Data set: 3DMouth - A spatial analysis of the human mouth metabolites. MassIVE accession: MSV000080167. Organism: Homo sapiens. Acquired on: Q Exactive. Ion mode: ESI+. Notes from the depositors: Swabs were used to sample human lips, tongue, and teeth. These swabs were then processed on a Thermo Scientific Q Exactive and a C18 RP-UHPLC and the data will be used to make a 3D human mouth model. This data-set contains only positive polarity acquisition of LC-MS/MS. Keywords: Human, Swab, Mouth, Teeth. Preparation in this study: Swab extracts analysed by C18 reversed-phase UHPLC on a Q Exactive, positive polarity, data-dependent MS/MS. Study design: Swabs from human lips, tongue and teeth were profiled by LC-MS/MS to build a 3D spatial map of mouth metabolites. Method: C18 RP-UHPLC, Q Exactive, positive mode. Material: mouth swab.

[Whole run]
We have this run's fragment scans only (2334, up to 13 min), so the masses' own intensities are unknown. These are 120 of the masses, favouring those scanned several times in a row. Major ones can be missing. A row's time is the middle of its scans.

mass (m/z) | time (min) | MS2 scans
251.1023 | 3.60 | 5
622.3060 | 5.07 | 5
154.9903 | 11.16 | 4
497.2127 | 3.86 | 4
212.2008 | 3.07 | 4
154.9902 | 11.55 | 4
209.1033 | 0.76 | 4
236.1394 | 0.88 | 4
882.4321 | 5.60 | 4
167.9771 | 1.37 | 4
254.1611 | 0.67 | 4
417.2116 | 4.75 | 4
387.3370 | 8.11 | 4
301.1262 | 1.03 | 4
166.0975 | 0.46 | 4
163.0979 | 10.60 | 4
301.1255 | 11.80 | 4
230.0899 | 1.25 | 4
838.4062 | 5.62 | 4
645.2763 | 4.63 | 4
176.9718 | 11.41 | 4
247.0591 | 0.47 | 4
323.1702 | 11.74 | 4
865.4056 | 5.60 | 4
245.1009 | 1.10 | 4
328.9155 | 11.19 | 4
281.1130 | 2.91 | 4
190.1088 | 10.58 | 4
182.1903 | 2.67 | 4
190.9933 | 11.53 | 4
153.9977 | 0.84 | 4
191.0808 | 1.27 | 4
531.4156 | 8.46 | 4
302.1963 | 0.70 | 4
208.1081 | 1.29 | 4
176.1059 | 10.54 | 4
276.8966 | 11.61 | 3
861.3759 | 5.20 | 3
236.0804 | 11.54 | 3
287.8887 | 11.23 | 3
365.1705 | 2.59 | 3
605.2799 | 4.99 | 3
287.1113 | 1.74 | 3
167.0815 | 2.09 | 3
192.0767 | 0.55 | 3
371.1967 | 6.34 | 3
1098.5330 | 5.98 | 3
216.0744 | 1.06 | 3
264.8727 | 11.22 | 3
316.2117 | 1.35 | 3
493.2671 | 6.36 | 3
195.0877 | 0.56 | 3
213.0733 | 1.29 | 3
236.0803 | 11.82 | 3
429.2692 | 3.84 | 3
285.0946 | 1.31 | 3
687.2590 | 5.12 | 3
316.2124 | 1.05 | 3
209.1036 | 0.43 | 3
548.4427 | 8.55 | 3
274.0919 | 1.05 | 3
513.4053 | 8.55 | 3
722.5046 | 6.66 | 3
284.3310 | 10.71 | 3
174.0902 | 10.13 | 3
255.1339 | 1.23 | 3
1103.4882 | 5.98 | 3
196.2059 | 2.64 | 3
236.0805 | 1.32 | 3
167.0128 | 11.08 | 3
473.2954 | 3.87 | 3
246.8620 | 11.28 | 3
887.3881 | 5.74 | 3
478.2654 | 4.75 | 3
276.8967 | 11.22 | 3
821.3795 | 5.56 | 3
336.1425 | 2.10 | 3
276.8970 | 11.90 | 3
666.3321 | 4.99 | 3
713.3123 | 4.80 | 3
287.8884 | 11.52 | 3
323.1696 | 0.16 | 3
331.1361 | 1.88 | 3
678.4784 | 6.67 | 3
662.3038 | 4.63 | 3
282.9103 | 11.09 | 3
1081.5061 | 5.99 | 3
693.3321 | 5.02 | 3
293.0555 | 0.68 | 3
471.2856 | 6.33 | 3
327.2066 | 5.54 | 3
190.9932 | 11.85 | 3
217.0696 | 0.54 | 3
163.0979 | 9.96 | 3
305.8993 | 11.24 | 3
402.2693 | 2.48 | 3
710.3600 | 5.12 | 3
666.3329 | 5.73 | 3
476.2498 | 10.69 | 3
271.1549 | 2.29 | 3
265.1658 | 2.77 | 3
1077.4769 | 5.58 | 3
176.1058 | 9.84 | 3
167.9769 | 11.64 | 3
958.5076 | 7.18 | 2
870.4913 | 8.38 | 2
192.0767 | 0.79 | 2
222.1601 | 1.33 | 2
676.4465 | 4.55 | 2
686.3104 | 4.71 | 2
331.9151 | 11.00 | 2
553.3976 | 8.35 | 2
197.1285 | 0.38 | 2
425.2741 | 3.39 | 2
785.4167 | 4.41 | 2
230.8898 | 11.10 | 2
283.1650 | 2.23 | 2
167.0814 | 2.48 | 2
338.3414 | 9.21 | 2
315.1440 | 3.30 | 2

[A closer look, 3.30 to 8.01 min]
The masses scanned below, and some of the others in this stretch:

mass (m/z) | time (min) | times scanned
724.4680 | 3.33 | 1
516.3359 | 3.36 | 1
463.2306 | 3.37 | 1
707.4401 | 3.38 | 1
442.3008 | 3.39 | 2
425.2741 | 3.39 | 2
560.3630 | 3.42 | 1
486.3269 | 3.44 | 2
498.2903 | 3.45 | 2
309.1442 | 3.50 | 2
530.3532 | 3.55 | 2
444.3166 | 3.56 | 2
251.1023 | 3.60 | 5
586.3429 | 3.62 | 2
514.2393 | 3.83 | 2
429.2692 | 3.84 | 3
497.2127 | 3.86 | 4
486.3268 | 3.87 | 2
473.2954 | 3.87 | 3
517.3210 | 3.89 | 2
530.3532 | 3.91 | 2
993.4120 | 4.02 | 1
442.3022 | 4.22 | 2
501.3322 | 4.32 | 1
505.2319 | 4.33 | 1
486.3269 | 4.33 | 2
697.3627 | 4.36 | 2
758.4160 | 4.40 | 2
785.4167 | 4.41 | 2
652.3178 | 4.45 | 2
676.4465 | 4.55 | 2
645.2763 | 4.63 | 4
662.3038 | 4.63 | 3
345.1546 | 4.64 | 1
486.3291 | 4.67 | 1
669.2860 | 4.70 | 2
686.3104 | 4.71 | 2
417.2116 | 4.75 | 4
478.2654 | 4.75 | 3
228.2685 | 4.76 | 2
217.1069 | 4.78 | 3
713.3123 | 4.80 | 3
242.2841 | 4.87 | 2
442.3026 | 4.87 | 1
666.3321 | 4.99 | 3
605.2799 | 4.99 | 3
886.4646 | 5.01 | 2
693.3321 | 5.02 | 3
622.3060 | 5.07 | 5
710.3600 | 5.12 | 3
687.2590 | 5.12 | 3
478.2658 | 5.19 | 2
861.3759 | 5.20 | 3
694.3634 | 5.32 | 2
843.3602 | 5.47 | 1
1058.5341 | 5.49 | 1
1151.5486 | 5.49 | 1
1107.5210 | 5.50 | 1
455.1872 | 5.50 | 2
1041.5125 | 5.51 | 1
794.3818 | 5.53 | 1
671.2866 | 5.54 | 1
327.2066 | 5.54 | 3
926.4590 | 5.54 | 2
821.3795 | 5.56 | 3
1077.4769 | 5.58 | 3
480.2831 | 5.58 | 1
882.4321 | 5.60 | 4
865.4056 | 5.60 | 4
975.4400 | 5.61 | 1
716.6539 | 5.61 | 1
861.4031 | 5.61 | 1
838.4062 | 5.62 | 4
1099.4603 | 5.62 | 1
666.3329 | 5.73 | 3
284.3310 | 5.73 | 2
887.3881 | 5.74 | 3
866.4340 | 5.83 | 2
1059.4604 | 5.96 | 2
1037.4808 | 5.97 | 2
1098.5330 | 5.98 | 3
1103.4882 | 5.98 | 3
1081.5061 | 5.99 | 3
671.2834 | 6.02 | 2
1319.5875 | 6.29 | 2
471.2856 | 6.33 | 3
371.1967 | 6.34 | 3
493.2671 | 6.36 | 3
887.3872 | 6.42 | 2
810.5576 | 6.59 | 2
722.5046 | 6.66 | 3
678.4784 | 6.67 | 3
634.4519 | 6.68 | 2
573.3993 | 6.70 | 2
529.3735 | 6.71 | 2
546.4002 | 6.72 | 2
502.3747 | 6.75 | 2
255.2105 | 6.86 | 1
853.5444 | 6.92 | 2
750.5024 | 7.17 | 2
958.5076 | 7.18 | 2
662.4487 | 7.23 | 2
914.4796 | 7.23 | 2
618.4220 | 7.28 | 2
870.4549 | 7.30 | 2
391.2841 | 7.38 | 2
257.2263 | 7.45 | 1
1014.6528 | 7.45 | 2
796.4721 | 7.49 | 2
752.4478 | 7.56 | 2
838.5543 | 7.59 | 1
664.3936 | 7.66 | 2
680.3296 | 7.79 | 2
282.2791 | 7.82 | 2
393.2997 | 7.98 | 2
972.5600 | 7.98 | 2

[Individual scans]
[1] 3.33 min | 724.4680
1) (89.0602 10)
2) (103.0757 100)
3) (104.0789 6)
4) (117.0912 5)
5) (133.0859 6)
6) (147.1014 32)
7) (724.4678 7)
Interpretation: Tentatively COCCOCCOCCOCCOCCOCCOCCOCCOCCOCCOCCOCCOCCOCCOCCOC (C32H66O16, [M+NH4]+). Estimated probability 0.67. Likely class: Organooxygen compounds.
Structure candidates for C32H66O16 [M+NH4]+, most likely first:
- COCCOCCOCCOCCOCCOCCOCCOCCOCCOCCOCCOCCOCCOCCOCCOC: 0.67
- something else: 0.33
Assigned peaks:
- m/z 89.0602 C4H9O2+
- m/z 103.0757 C5H11O2+
- m/z 117.0912 C6H13O2+
- m/z 147.1014 C7H15O3+
- m/z 724.4678 precursor

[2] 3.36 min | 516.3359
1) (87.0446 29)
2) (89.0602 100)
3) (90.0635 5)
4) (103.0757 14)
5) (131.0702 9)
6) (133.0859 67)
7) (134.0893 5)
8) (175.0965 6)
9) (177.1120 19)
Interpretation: Best ion formula, uncertain: C23H50NO11+. Estimated probability 0.67. Likely class: Organooxygen compounds.
Structure candidates for C23H46O11 [M+NH4]+, most likely first:
- C=CCOCCOCCOCCOCCOCCOCCOCCOCCOCCOCCO: 0.15
- C=C(C)OCCOCCOCCOCCOCCOCCOCCOCCOCCOCCO (in silico): 0.07
- something else: 0.78
Assigned peaks:
- m/z 87.0446 C4H7O2+
- m/z 89.0602 C4H9O2+
- m/z 103.0757 C5H11O2+
- m/z 131.0702 C6H11O3+
- m/z 175.0965 C8H15O4+
- m/z 177.1120 C8H17O4+

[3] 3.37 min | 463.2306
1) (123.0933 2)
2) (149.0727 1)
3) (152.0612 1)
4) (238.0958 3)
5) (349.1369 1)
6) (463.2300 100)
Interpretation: Likely formula C20H40O9 ([M+K]+, ion C20H40KO9+). Estimated probability 0.85. Likely class: Organooxygen compounds. This ion alone may not settle the call.
Assigned peaks:
- m/z 149.0727 C8H14K+
- m/z 463.2300 precursor

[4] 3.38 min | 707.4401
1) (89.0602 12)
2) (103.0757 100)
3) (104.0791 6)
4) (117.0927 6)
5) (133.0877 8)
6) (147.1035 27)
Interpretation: Appears at about the same time as scan 1, and together they fit one molecule, C32H66O16, as [M+NH4]+ there and [M+H]+ here. That would make the ion C32H67O16+.
Structure candidates for C32H66O16 [M+H]+, most likely first:
- COCCOCCOCCOCCOCCOCCOCCOCCOCCOCCOCCOCCOCCOCCOCCOC: 0.46
- something else: 0.54
Assigned peaks:
- m/z 89.0602 C4H9O2+
- m/z 103.0757 C5H11O2+
- m/z 117.0927 C6H13O2+

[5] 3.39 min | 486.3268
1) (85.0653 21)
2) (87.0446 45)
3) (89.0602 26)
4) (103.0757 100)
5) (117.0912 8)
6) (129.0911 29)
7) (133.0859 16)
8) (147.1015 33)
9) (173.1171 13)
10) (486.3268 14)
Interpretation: Tentatively C=CCOCCOCCOCCOCCOCCOCCOCCOCCOCCOC (C22H44O10, [M+NH4]+). Estimated probability 0.61. Likely class: Organooxygen compounds.
Structure candidates for C22H44O10 [M+NH4]+, most likely first:
- C=CCOCCOCCOCCOCCOCCOCCOCCOCCOCCOC: 0.61
- something else: 0.39
Assigned peaks:
- m/z 85.0653 C5H9O+
- m/z 87.0446 C4H7O2+
- m/z 89.0602 C4H9O2+
- m/z 103.0757 C5H11O2+
- m/z 117.0912 C6H13O2+
- m/z 129.0911 C7H13O2+
- m/z 147.1015 C7H15O3+
- m/z 173.1171 C9H17O3+
- m/z 486.3268 precursor

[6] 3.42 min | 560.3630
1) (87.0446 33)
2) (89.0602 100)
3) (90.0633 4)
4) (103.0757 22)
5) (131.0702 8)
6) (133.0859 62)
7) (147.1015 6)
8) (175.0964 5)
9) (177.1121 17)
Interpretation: Likely formula C25H50O12 ([M+NH4]+, ion C25H54NO12+). Estimated probability 0.98. Likely class: Organooxygen compounds.
Structure candidates for C25H50O12 [M+NH4]+, most likely first:
- C=CCOCCOCCOCCOCCOCCOCCOCCOCCOCCOCCOCCO: 0.44
- CC(C)(C)OC(=O)CCOCCOCCOCCOCCOCCOCCOCCOCCOCCO: 0.05
- C=C(C)OCCOCCOCCOCCOCCOCCOCCOCCOCCOCCOCCO (in silico): 0.03
- something else: 0.48
Assigned peaks:
- m/z 87.0446 C4H7O2+
- m/z 89.0602 C4H9O2+
- m/z 103.0757 C5H11O2+
- m/z 131.0702 C6H11O3+
- m/z 147.1015 C7H15O3+
- m/z 175.0964 C8H15O4+
- m/z 177.1121 C8H17O4+

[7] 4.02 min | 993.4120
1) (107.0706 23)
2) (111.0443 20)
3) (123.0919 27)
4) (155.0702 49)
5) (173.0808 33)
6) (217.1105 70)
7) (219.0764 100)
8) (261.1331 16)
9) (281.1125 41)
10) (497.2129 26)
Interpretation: Small ions: 123.0919 C7H11N2+, 107.0706 C4H11O3+.

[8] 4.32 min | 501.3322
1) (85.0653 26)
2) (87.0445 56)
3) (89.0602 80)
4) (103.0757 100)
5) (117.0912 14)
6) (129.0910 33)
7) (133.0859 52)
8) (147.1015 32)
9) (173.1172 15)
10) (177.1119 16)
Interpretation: Small ions: 89.0602 C4H9O2+, 87.0445 C4H7O2+. Often a marker: 89.0602 (polyethylene glycol unit); isomers are possible.

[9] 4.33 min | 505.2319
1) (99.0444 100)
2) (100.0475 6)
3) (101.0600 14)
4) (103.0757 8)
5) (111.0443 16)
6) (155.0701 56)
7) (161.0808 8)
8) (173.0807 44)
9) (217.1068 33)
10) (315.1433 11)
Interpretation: The ion is C23H37O12+. Estimated probability 0.96. Likely class: Carboxylic acids and derivatives.
Assigned peaks:
- m/z 99.0444 C5H7O2+
- m/z 101.0600 C5H9O2+
- m/z 103.0757 C5H11O2+
- m/z 111.0443 C6H7O2+
- m/z 161.0808 C7H13O4+
- m/z 173.0807 C8H13O4+
- m/z 217.1068 C10H17O5+
- m/z 315.1433 C15H23O7+

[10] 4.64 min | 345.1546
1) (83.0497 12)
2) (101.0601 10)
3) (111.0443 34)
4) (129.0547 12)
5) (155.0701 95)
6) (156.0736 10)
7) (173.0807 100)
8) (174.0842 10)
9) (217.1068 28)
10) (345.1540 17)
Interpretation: The ion is C16H25O8+. Estimated probability 0.92.
Assigned peaks:
- m/z 83.0497 C5H7O+
- m/z 101.0601 C5H9O2+
- m/z 111.0443 C6H7O2+
- m/z 129.0547 C6H9O3+
- m/z 173.0807 C8H13O4+
- m/z 217.1068 C10H17O5+
- m/z 345.1540 precursor

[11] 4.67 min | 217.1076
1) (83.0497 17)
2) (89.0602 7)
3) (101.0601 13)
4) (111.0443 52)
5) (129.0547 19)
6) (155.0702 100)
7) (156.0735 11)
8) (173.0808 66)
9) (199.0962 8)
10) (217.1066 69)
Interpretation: The ion is C10H17O5+. May be an in-source fragment. Estimated probability 0.99.
Assigned peaks:
- m/z 83.0497 C5H7O+
- m/z 89.0602 C4H9O2+
- m/z 101.0601 C5H9O2+
- m/z 111.0443 C6H7O2+
- m/z 129.0547 C6H9O3+ (C4H8O2 lost)
- m/z 173.0808 C8H13O4+ (C2H4O lost)
- m/z 199.0962 C10H15O4+ (H2O lost)
- m/z 217.1066 precursor

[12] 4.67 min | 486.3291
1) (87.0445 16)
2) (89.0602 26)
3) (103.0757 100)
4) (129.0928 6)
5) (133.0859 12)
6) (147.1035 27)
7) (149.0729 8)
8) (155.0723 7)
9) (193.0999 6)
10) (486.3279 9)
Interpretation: The ion is C22H48NO10+. Estimated probability 1.00. Likely class: Organooxygen compounds.
Assigned peaks:
- m/z 87.0445 C4H7O2+
- m/z 89.0602 C4H9O2+
- m/z 103.0757 C5H11O2+
- m/z 486.3279 precursor

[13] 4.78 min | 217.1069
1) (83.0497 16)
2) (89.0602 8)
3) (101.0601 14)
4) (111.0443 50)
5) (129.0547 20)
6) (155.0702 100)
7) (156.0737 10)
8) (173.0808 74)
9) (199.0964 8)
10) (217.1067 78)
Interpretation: The ion is C10H17O5+. May be an in-source fragment. Estimated probability 0.99.
Assigned peaks:
- m/z 83.0497 C5H7O+
- m/z 89.0602 C4H9O2+
- m/z 101.0601 C5H9O2+
- m/z 111.0443 C6H7O2+
- m/z 129.0547 C6H9O3+ (C4H8O2 lost)
- m/z 173.0808 C8H13O4+ (C2H4O lost)
- m/z 199.0964 C10H15O4+ (H2O lost)
- m/z 217.1067 precursor

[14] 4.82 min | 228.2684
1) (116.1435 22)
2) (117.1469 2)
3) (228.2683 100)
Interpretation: The ion is C15H34N+. Estimated probability 1.00. Likely class: Organonitrogen compounds.
Assigned peaks:
- m/z 116.1435 C7H18N+
- m/z 228.2683 precursor

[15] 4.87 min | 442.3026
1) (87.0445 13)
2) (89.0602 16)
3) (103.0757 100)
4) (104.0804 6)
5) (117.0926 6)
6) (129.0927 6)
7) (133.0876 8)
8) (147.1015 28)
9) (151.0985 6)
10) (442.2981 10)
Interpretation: Likely formula C20H40O9 ([M+NH4]+, ion C20H44NO9+). Estimated probability 0.93. Likely class: Organooxygen compounds.
Structure candidates for C20H40O9 [M+NH4]+, most likely first:
- C=CCOCCOCCOCCOCCOCCOCCOCCOCCOC: 0.44
- COCCOCCOCCOCCOCCOCCOCCC(=O)OC(C)(C)C: 0.04
- C=C(C)OCCOCCOCCOCCOCCOCCOCCOCCOC (in silico): 0.03
- something else: 0.49
Assigned peaks:
- m/z 87.0445 C4H7O2+
- m/z 89.0602 C4H9O2+
- m/z 103.0757 C5H11O2+
- m/z 117.0926 C6H13O2+
- m/z 129.0927 C7H13O2+
- m/z 147.1015 C7H15O3+
- m/z 442.2981 precursor

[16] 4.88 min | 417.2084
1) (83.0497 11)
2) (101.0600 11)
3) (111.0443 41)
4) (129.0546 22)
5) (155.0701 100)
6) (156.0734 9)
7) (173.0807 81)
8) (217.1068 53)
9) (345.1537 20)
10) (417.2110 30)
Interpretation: The ion is C27H29O4+. May be an in-source fragment. Estimated probability 0.91.
Assigned peaks:
- m/z 83.0497 C5H7O+
- m/z 101.0600 C5H9O2+
- m/z 111.0443 C6H7O2+
- m/z 129.0546 C6H9O3+
- m/z 173.0807 C8H13O4+
- m/z 417.2110 precursor

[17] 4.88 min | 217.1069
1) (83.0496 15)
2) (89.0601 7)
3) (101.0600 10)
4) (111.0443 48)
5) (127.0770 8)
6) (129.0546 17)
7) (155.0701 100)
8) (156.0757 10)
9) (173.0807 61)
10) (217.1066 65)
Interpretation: The ion is C10H17O5+. May be an in-source fragment. Estimated probability 0.99.
Assigned peaks:
- m/z 83.0496 C5H7O+
- m/z 89.0601 C4H9O2+
- m/z 101.0600 C5H9O2+
- m/z 111.0443 C6H7O2+
- m/z 127.0770 C7H11O2+ (C3H6O3 lost)
- m/z 129.0546 C6H9O3+ (C4H8O2 lost)
- m/z 173.0807 C8H13O4+ (C2H4O lost)
- m/z 217.1066 precursor

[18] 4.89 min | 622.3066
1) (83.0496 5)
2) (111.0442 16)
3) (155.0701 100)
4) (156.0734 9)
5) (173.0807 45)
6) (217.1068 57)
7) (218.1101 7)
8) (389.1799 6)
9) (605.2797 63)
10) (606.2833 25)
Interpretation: Likely formula C28H44O14 ([M+NH4]+, ion C28H48NO14+). Estimated probability 0.98. Likely class: Carboxylic acids and derivatives.
Assigned peaks:
- m/z 83.0496 C5H7O+
- m/z 111.0442 C6H7O2+
- m/z 173.0807 C8H13O4+
- m/z 217.1068 C10H17O5+
- m/z 389.1799 C18H29O9+
- m/z 605.2797 C28H45O14+ (NH3 lost)

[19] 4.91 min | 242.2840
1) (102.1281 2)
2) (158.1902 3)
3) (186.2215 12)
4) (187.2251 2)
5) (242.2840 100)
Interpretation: The ion is C16H36N+. Estimated probability 1.00. Likely class: Organonitrogen compounds.
Assigned peaks:
- m/z 102.1281 C6H16N+
- m/z 158.1902 C10H24N+ (C6H12 lost)
- m/z 186.2215 C12H28N+ (C4H8 lost)
- m/z 242.2840 precursor

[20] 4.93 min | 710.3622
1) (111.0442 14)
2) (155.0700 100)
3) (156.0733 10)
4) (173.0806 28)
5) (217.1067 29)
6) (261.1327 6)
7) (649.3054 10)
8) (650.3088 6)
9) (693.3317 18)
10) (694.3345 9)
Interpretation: Likely formula C32H52O16 ([M+NH4]+, ion C32H56NO16+). Estimated probability 0.96. Likely class: Carboxylic acids and derivatives.
Assigned peaks:
- m/z 111.0442 C6H7O2+
- m/z 173.0806 C8H13O4+
- m/z 217.1067 C10H17O5+
- m/z 261.1327 C12H21O6+
- m/z 649.3054 C30H49O15+ (C2H7NO lost)
- m/z 650.3088 C29H48NO15+ (C3H8O lost)
- m/z 693.3317 C32H53O16+ (NH3 lost)

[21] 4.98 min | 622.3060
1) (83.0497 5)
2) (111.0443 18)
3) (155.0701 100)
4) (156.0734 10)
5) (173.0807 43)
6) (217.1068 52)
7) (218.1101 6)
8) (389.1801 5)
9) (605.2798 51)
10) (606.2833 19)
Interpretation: Likely formula C28H44O14 ([M+NH4]+, ion C28H48NO14+). Estimated probability 0.98. Likely class: Carboxylic acids and derivatives.
Assigned peaks:
- m/z 83.0497 C5H7O+
- m/z 111.0443 C6H7O2+
- m/z 173.0807 C8H13O4+
- m/z 217.1068 C10H17O5+
- m/z 389.1801 C18H29O9+
- m/z 605.2798 C28H45O14+ (NH3 lost)

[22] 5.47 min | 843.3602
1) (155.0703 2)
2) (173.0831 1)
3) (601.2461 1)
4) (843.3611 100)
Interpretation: Likely formula C38H60O19 ([M+Na]+, ion C38H60NaO19+). This ion alone may not settle the call. Estimated probability 0.82.

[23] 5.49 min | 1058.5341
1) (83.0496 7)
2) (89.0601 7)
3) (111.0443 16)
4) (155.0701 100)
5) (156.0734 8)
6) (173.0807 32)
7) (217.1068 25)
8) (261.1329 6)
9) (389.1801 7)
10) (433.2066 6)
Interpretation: Best ion formula, uncertain: C48H84NO24+. Estimated probability 0.53.
Assigned peaks:
- m/z 83.0496 C5H7O+
- m/z 89.0601 C4H9O2+
- m/z 111.0443 C6H7O2+
- m/z 173.0807 C8H13O4+
- m/z 217.1068 C10H17O5+
- m/z 261.1329 C12H21O6+
- m/z 389.1801 C18H29O9+
- m/z 433.2066 C20H33O10+

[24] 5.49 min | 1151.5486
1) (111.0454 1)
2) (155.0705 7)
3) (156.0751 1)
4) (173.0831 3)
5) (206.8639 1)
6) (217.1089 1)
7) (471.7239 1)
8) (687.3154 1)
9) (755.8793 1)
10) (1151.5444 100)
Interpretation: Best ion formula, uncertain: C52H88NaO26+. This ion alone may not settle the call. Estimated probability 0.72.
Assigned peaks:
- m/z 111.0454 C6H7O2+
- m/z 217.1089 C10H17O5+
- m/z 1151.5444 precursor

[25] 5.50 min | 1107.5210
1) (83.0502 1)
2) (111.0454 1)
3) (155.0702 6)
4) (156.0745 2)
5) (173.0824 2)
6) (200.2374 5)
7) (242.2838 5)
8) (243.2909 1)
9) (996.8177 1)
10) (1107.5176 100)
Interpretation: Small ions: 111.0454 C6H7O2+, 83.0502 C5H7O+.

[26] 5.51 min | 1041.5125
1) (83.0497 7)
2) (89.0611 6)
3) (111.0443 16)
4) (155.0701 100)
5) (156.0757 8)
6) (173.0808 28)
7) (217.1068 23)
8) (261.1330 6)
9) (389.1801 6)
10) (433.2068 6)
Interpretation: Best ion formula, uncertain: C48H81O24+. This ion alone may not settle the call. Estimated probability 0.76.
Assigned peaks:
- m/z 83.0497 C5H7O+
- m/z 89.0611 C4H9O2+
- m/z 111.0443 C6H7O2+
- m/z 173.0808 C8H13O4+
- m/z 217.1068 C10H17O5+
- m/z 261.1330 C12H21O6+
- m/z 389.1801 C18H29O9+
- m/z 433.2068 C20H33O10+

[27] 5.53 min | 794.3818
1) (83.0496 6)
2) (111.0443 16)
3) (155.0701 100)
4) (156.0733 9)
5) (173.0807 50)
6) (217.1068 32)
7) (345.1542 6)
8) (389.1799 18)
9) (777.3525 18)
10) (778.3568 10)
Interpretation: Best ion formula, uncertain: C36H60NO18+. Estimated probability 0.56.
Assigned peaks:
- m/z 83.0496 C5H7O+
- m/z 111.0443 C6H7O2+
- m/z 173.0807 C8H13O4+
- m/z 217.1068 C10H17O5+
- m/z 345.1542 C16H25O8+
- m/z 389.1799 C18H29O9+
- m/z 777.3525 C36H57O18+ (NH3 lost)
- m/z 778.3568 C35H56NO18+ (CH4 lost)

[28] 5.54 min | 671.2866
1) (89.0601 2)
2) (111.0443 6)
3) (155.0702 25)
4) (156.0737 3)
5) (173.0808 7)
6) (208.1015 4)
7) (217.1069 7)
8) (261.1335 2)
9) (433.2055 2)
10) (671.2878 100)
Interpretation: Likely formula C30H48O15 ([M+Na]+, ion C30H48NaO15+). Estimated probability 0.86. Likely class: Carboxylic acids and derivatives. This ion alone may not settle the call.
Assigned peaks:
- m/z 89.0601 C4H9O2+
- m/z 111.0443 C6H7O2+
- m/z 173.0808 C8H13O4+
- m/z 671.2878 precursor

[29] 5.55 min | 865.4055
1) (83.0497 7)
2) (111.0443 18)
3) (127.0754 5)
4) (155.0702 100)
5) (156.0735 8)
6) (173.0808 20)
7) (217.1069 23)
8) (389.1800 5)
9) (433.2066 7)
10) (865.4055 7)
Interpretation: Best ion formula, uncertain: C40H65O20+. Estimated probability 0.81.
Assigned peaks:
- m/z 83.0497 C5H7O+
- m/z 111.0443 C6H7O2+
- m/z 127.0754 C7H11O2+
- m/z 173.0808 C8H13O4+
- m/z 217.1069 C10H17O5+
- m/z 389.1800 C18H29O9+
- m/z 433.2066 C20H33O10+
- m/z 865.4055 precursor

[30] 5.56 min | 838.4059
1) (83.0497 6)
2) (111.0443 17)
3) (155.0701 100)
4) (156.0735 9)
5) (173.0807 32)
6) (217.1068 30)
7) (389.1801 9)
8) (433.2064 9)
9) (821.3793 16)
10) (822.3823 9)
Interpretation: Likely formula C38H60O19 ([M+NH4]+, ion C38H64NO19+). Estimated probability 0.89.
Assigned peaks:
- m/z 83.0497 C5H7O+
- m/z 111.0443 C6H7O2+
- m/z 173.0807 C8H13O4+
- m/z 217.1068 C10H17O5+
- m/z 389.1801 C18H29O9+
- m/z 433.2064 C20H33O10+
- m/z 821.3793 C38H61O19+ (NH3 lost)
- m/z 822.3823 C37H60NO19+ (CH4 lost)

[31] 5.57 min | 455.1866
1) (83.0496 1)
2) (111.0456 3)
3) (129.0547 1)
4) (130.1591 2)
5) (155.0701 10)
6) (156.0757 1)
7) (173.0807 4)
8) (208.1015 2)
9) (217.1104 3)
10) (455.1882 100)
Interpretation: Tentatively Lactone G (AA-DEG), O=C1CCCCC(=O)OCCOCCO1 (C10H16O5, [2M+Na]+). This ion alone may not settle the call. Estimated probability 0.52.
Assigned peaks:
- m/z 83.0496 C5H7O+
- m/z 111.0456 C6H7O2+
- m/z 129.0547 C6H9O3+
- m/z 173.0807 C8H13O4+
- m/z 455.1882 precursor

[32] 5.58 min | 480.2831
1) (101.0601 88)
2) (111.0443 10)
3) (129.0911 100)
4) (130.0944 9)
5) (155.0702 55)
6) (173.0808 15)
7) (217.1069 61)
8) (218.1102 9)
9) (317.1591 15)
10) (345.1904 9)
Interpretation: Ranked ion formulas (unconfirmed): C22H42NO10+, score 0.27.

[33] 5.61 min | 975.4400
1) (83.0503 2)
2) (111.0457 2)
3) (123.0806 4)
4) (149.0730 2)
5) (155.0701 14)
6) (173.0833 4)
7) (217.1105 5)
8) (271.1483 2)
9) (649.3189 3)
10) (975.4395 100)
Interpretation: Best ion formula, uncertain: C44H72NaO22+. This ion alone may not settle the call. Estimated probability 0.62.
Assigned peaks:
- m/z 83.0503 C5H7O+
- m/z 123.0806 C8H11O+
- m/z 975.4395 precursor

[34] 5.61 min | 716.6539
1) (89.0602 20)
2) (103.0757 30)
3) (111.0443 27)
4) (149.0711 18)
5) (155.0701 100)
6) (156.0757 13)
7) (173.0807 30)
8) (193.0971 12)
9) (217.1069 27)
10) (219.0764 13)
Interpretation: Small ions: 89.0602 C4H9O2+. Often a marker: 89.0602 (polyethylene glycol unit); isomers are possible.

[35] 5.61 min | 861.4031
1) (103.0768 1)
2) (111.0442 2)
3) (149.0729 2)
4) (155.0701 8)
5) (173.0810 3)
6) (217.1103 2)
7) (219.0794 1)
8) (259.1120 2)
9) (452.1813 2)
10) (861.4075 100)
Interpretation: Small ions: 103.0768 C5H11O2+.

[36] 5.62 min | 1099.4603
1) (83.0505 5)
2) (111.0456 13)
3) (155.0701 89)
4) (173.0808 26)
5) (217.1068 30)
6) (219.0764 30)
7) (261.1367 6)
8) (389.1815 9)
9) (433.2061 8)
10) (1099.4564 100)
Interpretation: Small ions: 111.0456 C6H7O2+, 83.0505 C5H7O+.

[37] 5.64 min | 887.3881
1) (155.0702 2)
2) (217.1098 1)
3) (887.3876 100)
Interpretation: Likely formula C40H64O20 ([M+Na]+, ion C40H64NaO20+). This ion alone may not settle the call. Estimated probability 0.85.

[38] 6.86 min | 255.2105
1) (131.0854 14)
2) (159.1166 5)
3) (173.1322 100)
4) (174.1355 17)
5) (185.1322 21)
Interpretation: The ion is C19H27+. Estimated probability 1.00.
Assigned peaks:
- m/z 131.0854 C10H11+
- m/z 159.1166 C12H15+ (C7H12 lost)
- m/z 173.1322 C13H17+ (C6H10 lost)
- m/z 185.1322 C14H17+ (C5H10 lost)

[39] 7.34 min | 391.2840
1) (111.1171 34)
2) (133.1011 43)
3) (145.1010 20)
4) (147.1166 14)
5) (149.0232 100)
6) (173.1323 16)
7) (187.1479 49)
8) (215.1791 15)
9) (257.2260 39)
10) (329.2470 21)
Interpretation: Likely formula C24H38O4 ([M+H]+, ion C24H39O4+). Estimated probability 0.90.
Assigned peaks:
- m/z 111.1171 C8H15+
- m/z 145.1010 C11H13+
- m/z 147.1166 C11H15+
- m/z 149.0232 C8H5O3+
- m/z 173.1323 C13H17+
- m/z 187.1479 C14H19+
- m/z 215.1791 C16H23+
- m/z 257.2260 C19H29+
- m/z 329.2470 C22H33O2+ (C2H6O2 lost)

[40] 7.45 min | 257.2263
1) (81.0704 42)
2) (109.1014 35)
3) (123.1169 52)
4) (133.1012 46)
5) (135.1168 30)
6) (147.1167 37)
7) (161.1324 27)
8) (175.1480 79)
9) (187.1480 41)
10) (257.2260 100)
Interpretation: The ion is C19H29+. Estimated probability 1.00.
Assigned peaks:
- m/z 81.0704 C6H9+
- m/z 109.1014 C8H13+
- m/z 123.1169 C9H15+
- m/z 135.1168 C10H15+
- m/z 147.1167 C11H15+
- m/z 161.1324 C12H17+ (C7H12 lost)
- m/z 175.1480 C13H19+ (C6H10 lost)
- m/z 187.1480 C14H19+ (C5H10 lost)
- m/z 257.2260 precursor

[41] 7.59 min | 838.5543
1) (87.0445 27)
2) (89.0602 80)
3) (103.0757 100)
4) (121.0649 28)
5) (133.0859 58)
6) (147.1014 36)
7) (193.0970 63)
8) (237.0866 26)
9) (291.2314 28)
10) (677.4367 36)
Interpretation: Best ion formula, uncertain: C42H80NO15+. A better scan would help confirm this. Estimated probability 0.75.
Assigned peaks:
- m/z 87.0445 C4H7O2+
- m/z 89.0602 C4H9O2+
- m/z 103.0757 C5H11O2+
- m/z 121.0649 C8H9O+
- m/z 147.1014 C7H15O3+
- m/z 291.2314 C19H31O2+
- m/z 677.4367 C31H65O15+

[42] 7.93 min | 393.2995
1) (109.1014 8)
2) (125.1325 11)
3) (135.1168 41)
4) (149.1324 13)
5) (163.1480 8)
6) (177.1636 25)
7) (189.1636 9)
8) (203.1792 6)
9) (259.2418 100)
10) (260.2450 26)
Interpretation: Likely formula C24H40O4 ([M+H]+, ion C24H41O4+). Estimated probability 0.97. Likely class: Prenol lipids.
Assigned peaks:
- m/z 109.1014 C8H13+
- m/z 125.1325 C9H17+
- m/z 135.1168 C10H15+
- m/z 149.1324 C11H17+
- m/z 163.1480 C12H19+
- m/z 177.1636 C13H21+
- m/z 189.1636 C14H21+
- m/z 203.1792 C15H23+
- m/z 259.2418 C19H31+

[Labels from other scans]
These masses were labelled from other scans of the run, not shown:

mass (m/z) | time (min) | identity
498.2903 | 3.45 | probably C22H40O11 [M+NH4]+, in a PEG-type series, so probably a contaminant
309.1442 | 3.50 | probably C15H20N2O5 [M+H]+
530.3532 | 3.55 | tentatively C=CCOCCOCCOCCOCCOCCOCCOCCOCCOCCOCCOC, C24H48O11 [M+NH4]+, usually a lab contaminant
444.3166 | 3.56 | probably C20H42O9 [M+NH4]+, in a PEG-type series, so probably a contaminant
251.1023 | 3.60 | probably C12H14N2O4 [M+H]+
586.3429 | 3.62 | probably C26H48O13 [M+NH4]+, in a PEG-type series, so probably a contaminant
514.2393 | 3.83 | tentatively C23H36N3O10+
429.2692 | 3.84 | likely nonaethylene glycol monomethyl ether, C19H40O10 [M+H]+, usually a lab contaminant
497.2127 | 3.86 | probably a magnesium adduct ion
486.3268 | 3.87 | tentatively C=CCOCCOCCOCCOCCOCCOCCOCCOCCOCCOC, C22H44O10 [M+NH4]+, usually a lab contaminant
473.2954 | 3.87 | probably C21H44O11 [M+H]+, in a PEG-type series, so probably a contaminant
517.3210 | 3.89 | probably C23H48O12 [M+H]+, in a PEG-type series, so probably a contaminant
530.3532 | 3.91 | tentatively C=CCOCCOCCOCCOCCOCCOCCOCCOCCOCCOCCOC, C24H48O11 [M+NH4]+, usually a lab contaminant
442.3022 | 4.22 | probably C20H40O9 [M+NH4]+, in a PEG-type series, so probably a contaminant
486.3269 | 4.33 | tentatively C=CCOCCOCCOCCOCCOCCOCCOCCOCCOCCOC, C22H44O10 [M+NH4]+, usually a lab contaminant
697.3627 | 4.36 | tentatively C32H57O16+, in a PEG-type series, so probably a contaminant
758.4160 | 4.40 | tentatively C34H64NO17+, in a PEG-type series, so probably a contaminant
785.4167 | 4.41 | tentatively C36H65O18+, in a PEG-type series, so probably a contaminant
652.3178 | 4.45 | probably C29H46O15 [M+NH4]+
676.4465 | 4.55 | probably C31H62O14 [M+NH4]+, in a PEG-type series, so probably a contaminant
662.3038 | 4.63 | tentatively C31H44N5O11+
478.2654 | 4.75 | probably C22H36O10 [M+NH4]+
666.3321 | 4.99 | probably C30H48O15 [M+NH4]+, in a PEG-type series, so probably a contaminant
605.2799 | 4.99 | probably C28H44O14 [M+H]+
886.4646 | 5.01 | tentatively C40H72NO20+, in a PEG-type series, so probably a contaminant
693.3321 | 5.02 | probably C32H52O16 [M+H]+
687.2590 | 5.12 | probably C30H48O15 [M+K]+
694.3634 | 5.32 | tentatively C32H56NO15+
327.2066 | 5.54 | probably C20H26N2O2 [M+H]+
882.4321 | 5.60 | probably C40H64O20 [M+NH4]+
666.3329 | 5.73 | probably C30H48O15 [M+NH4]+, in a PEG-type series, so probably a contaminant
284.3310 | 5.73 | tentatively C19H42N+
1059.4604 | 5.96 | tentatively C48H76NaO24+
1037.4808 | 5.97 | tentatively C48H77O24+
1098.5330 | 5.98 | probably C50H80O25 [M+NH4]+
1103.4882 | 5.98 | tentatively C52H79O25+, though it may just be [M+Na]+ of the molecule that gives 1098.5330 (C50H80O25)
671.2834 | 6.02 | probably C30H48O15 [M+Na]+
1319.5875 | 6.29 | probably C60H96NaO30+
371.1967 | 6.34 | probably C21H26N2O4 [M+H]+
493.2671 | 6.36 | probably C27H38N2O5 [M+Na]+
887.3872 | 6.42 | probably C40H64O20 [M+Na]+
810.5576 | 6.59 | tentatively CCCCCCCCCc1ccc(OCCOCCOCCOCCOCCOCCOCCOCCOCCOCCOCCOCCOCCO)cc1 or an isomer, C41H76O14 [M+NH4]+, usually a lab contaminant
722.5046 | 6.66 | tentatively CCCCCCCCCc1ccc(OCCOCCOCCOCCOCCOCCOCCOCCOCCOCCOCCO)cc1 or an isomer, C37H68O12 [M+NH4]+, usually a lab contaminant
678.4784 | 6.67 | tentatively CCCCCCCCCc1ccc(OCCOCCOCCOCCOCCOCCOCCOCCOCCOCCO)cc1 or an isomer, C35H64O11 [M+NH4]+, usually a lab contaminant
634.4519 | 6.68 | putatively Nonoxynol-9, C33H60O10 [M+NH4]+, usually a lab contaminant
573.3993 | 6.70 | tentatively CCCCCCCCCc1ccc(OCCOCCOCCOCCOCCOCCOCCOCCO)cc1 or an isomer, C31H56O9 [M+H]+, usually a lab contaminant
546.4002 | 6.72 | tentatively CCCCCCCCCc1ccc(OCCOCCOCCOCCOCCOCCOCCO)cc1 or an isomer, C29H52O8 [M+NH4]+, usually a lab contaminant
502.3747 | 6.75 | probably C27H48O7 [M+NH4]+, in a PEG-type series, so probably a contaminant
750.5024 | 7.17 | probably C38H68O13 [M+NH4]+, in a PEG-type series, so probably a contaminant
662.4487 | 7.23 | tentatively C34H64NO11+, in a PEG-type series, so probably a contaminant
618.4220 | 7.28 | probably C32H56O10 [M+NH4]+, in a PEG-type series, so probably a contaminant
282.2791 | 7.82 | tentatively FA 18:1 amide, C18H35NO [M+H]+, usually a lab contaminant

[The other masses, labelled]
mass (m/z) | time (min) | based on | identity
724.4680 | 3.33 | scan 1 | tentatively COCCOCCOCCOCCOCCOCCOCCOCCOCCOCCOCCOCCOCCOCCOCCOC, C32H66O16 [M+NH4]+, usually a lab contaminant
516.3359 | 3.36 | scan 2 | tentatively C23H50NO11+, in a PEG-type series, so probably a contaminant
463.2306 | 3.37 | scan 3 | probably C20H40O9 [M+K]+
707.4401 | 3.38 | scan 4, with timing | probably [M+H]+ of the molecule that gives 724.4680 (C32H66O16), usually a lab contaminant
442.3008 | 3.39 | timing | probably [M+NH4]+ of the molecule that gives 463.2306 (C20H40O9)
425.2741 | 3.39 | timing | probably [M+H]+ of the molecule that gives 463.2306 (C20H40O9)
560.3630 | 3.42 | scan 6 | probably C25H50O12 [M+NH4]+, in a PEG-type series, so probably a contaminant
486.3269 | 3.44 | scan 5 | tentatively C=CCOCCOCCOCCOCCOCCOCCOCCOCCOCCOC, C22H44O10 [M+NH4]+, usually a lab contaminant
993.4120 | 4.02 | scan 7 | not assigned
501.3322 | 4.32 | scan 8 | not assigned
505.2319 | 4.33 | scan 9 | C23H37O12+
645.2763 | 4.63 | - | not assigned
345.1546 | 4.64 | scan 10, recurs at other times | C16H25O8+ (perhaps background, or a peak's tail)
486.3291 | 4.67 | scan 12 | C22H48NO10+
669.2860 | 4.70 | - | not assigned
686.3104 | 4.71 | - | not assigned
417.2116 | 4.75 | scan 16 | probably C27H29O4+
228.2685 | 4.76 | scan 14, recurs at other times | C15H34N+ (perhaps background, or a peak's tail)
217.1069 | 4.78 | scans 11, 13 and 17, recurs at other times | C10H17O5+ (perhaps background, or a peak's tail)
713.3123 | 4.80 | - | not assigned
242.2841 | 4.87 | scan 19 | C16H36N+
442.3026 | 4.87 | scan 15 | probably C20H40O9 [M+NH4]+
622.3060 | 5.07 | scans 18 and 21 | probably C28H44O14 [M+NH4]+, in a PEG-type series, so probably a contaminant
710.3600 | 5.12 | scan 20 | probably C32H52O16 [M+NH4]+, in a PEG-type series, so probably a contaminant
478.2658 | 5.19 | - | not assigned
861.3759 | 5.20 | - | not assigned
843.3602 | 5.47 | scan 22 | probably C38H60O19 [M+Na]+
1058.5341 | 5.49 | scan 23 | tentatively C48H84NO24+, in a PEG-type series, so probably a contaminant
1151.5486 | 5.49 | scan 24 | tentatively C52H88NaO26+
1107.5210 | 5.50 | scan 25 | not assigned
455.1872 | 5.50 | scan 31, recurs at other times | tentatively Lactone G (AA-DEG), C10H16O5 [2M+Na]+, usually a lab contaminant (perhaps background, or a peak's tail)
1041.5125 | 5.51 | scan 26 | tentatively C48H81O24+
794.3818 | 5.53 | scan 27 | tentatively C36H60NO18+
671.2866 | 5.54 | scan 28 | probably C30H48O15 [M+Na]+
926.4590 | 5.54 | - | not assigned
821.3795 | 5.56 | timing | probably [M+H]+ of the molecule that gives 838.4062 (C38H60O19)
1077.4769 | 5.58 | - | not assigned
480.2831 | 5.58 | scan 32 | not assigned
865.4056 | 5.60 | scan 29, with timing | probably [M+H]+ of the molecule that gives 882.4321 (C40H64O20)
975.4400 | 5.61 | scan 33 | tentatively C44H72NaO22+
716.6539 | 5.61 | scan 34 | not assigned
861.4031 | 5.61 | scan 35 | not assigned
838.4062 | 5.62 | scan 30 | probably C38H60O19 [M+NH4]+
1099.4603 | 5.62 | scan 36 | not assigned
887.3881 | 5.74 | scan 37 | probably C40H64O20 [M+Na]+
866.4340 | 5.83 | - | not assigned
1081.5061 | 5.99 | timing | probably [M+H]+ of the molecule that gives 1098.5330 (C50H80O25)
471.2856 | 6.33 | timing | probably [M+H]+ of the molecule that gives 493.2671 (C27H38N2O5)
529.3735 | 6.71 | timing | probably [M+H]+ of the molecule that gives 546.4002 (tentatively CCCCCCCCCc1ccc(OCCOCCOCCOCCOCCOCCOCCO)cc1 or an isomer), usually a lab contaminant
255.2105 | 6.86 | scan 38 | C19H27+
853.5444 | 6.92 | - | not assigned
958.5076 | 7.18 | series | likely an ethoxylated polymer, one of a series 44.026 Da apart in neutral mass
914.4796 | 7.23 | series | likely an ethoxylated polymer, one of a series 44.026 Da apart in neutral mass
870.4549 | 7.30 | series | likely an ethoxylated polymer, one of a series 44.026 Da apart in neutral mass
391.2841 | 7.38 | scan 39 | probably C24H38O4 [M+H]+
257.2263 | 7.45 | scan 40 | C19H29+
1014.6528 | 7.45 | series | likely an ethoxylated polymer, one of a series 44.026 Da apart in neutral mass
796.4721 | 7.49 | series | likely an ethoxylated polymer, one of a series 44.026 Da apart in neutral mass
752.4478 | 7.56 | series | likely an ethoxylated polymer, one of a series 44.026 Da apart in neutral mass
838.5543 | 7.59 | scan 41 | tentatively C42H80NO15+
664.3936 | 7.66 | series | likely an ethoxylated polymer, one of a series 44.026 Da apart in neutral mass
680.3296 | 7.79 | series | likely an ethoxylated polymer, one of a series 44.026 Da apart in neutral mass
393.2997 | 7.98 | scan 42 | probably C24H40O4 [M+H]+
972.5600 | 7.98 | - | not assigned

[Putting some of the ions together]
- At 3.33 min, 2 masses probably come from one molecule, tentatively COCCOCCOCCOCCOCCOCCOCCOCCOCCOCCOCCOCCOCCOCCOCCOC (C32H66O16), usually a lab contaminant: 724.4680 [M+NH4]+ and 707.4401 [M+H]+.
- At 3.37 min, 3 masses probably come from one molecule, C20H40O9: 463.2306 [M+K]+, 425.2741 [M+H]+ and 442.3008 [M+NH4]+.
- At 5.60 min, 2 masses probably come from one molecule, C40H64O20: 882.4321 [M+NH4]+ and 865.4056 [M+H]+.
- At 5.62 min, 2 masses probably come from one molecule, C38H60O19: 838.4062 [M+NH4]+ and 821.3795 [M+H]+.
- At 5.98 min, 2 masses probably come from one molecule, C50H80O25: 1098.5330 [M+NH4]+ and 1081.5061 [M+H]+.
- At 6.36 min, 2 masses probably come from one molecule, C27H38N2O5: 493.2671 [M+Na]+ and 471.2856 [M+H]+.
- At 6.72 min, 2 masses probably come from one molecule, tentatively CCCCCCCCCc1ccc(OCCOCCOCCOCCOCCOCCOCCO)cc1 or an isomer (C29H52O8), usually a lab contaminant: 546.4002 [M+NH4]+ and 529.3735 [M+H]+.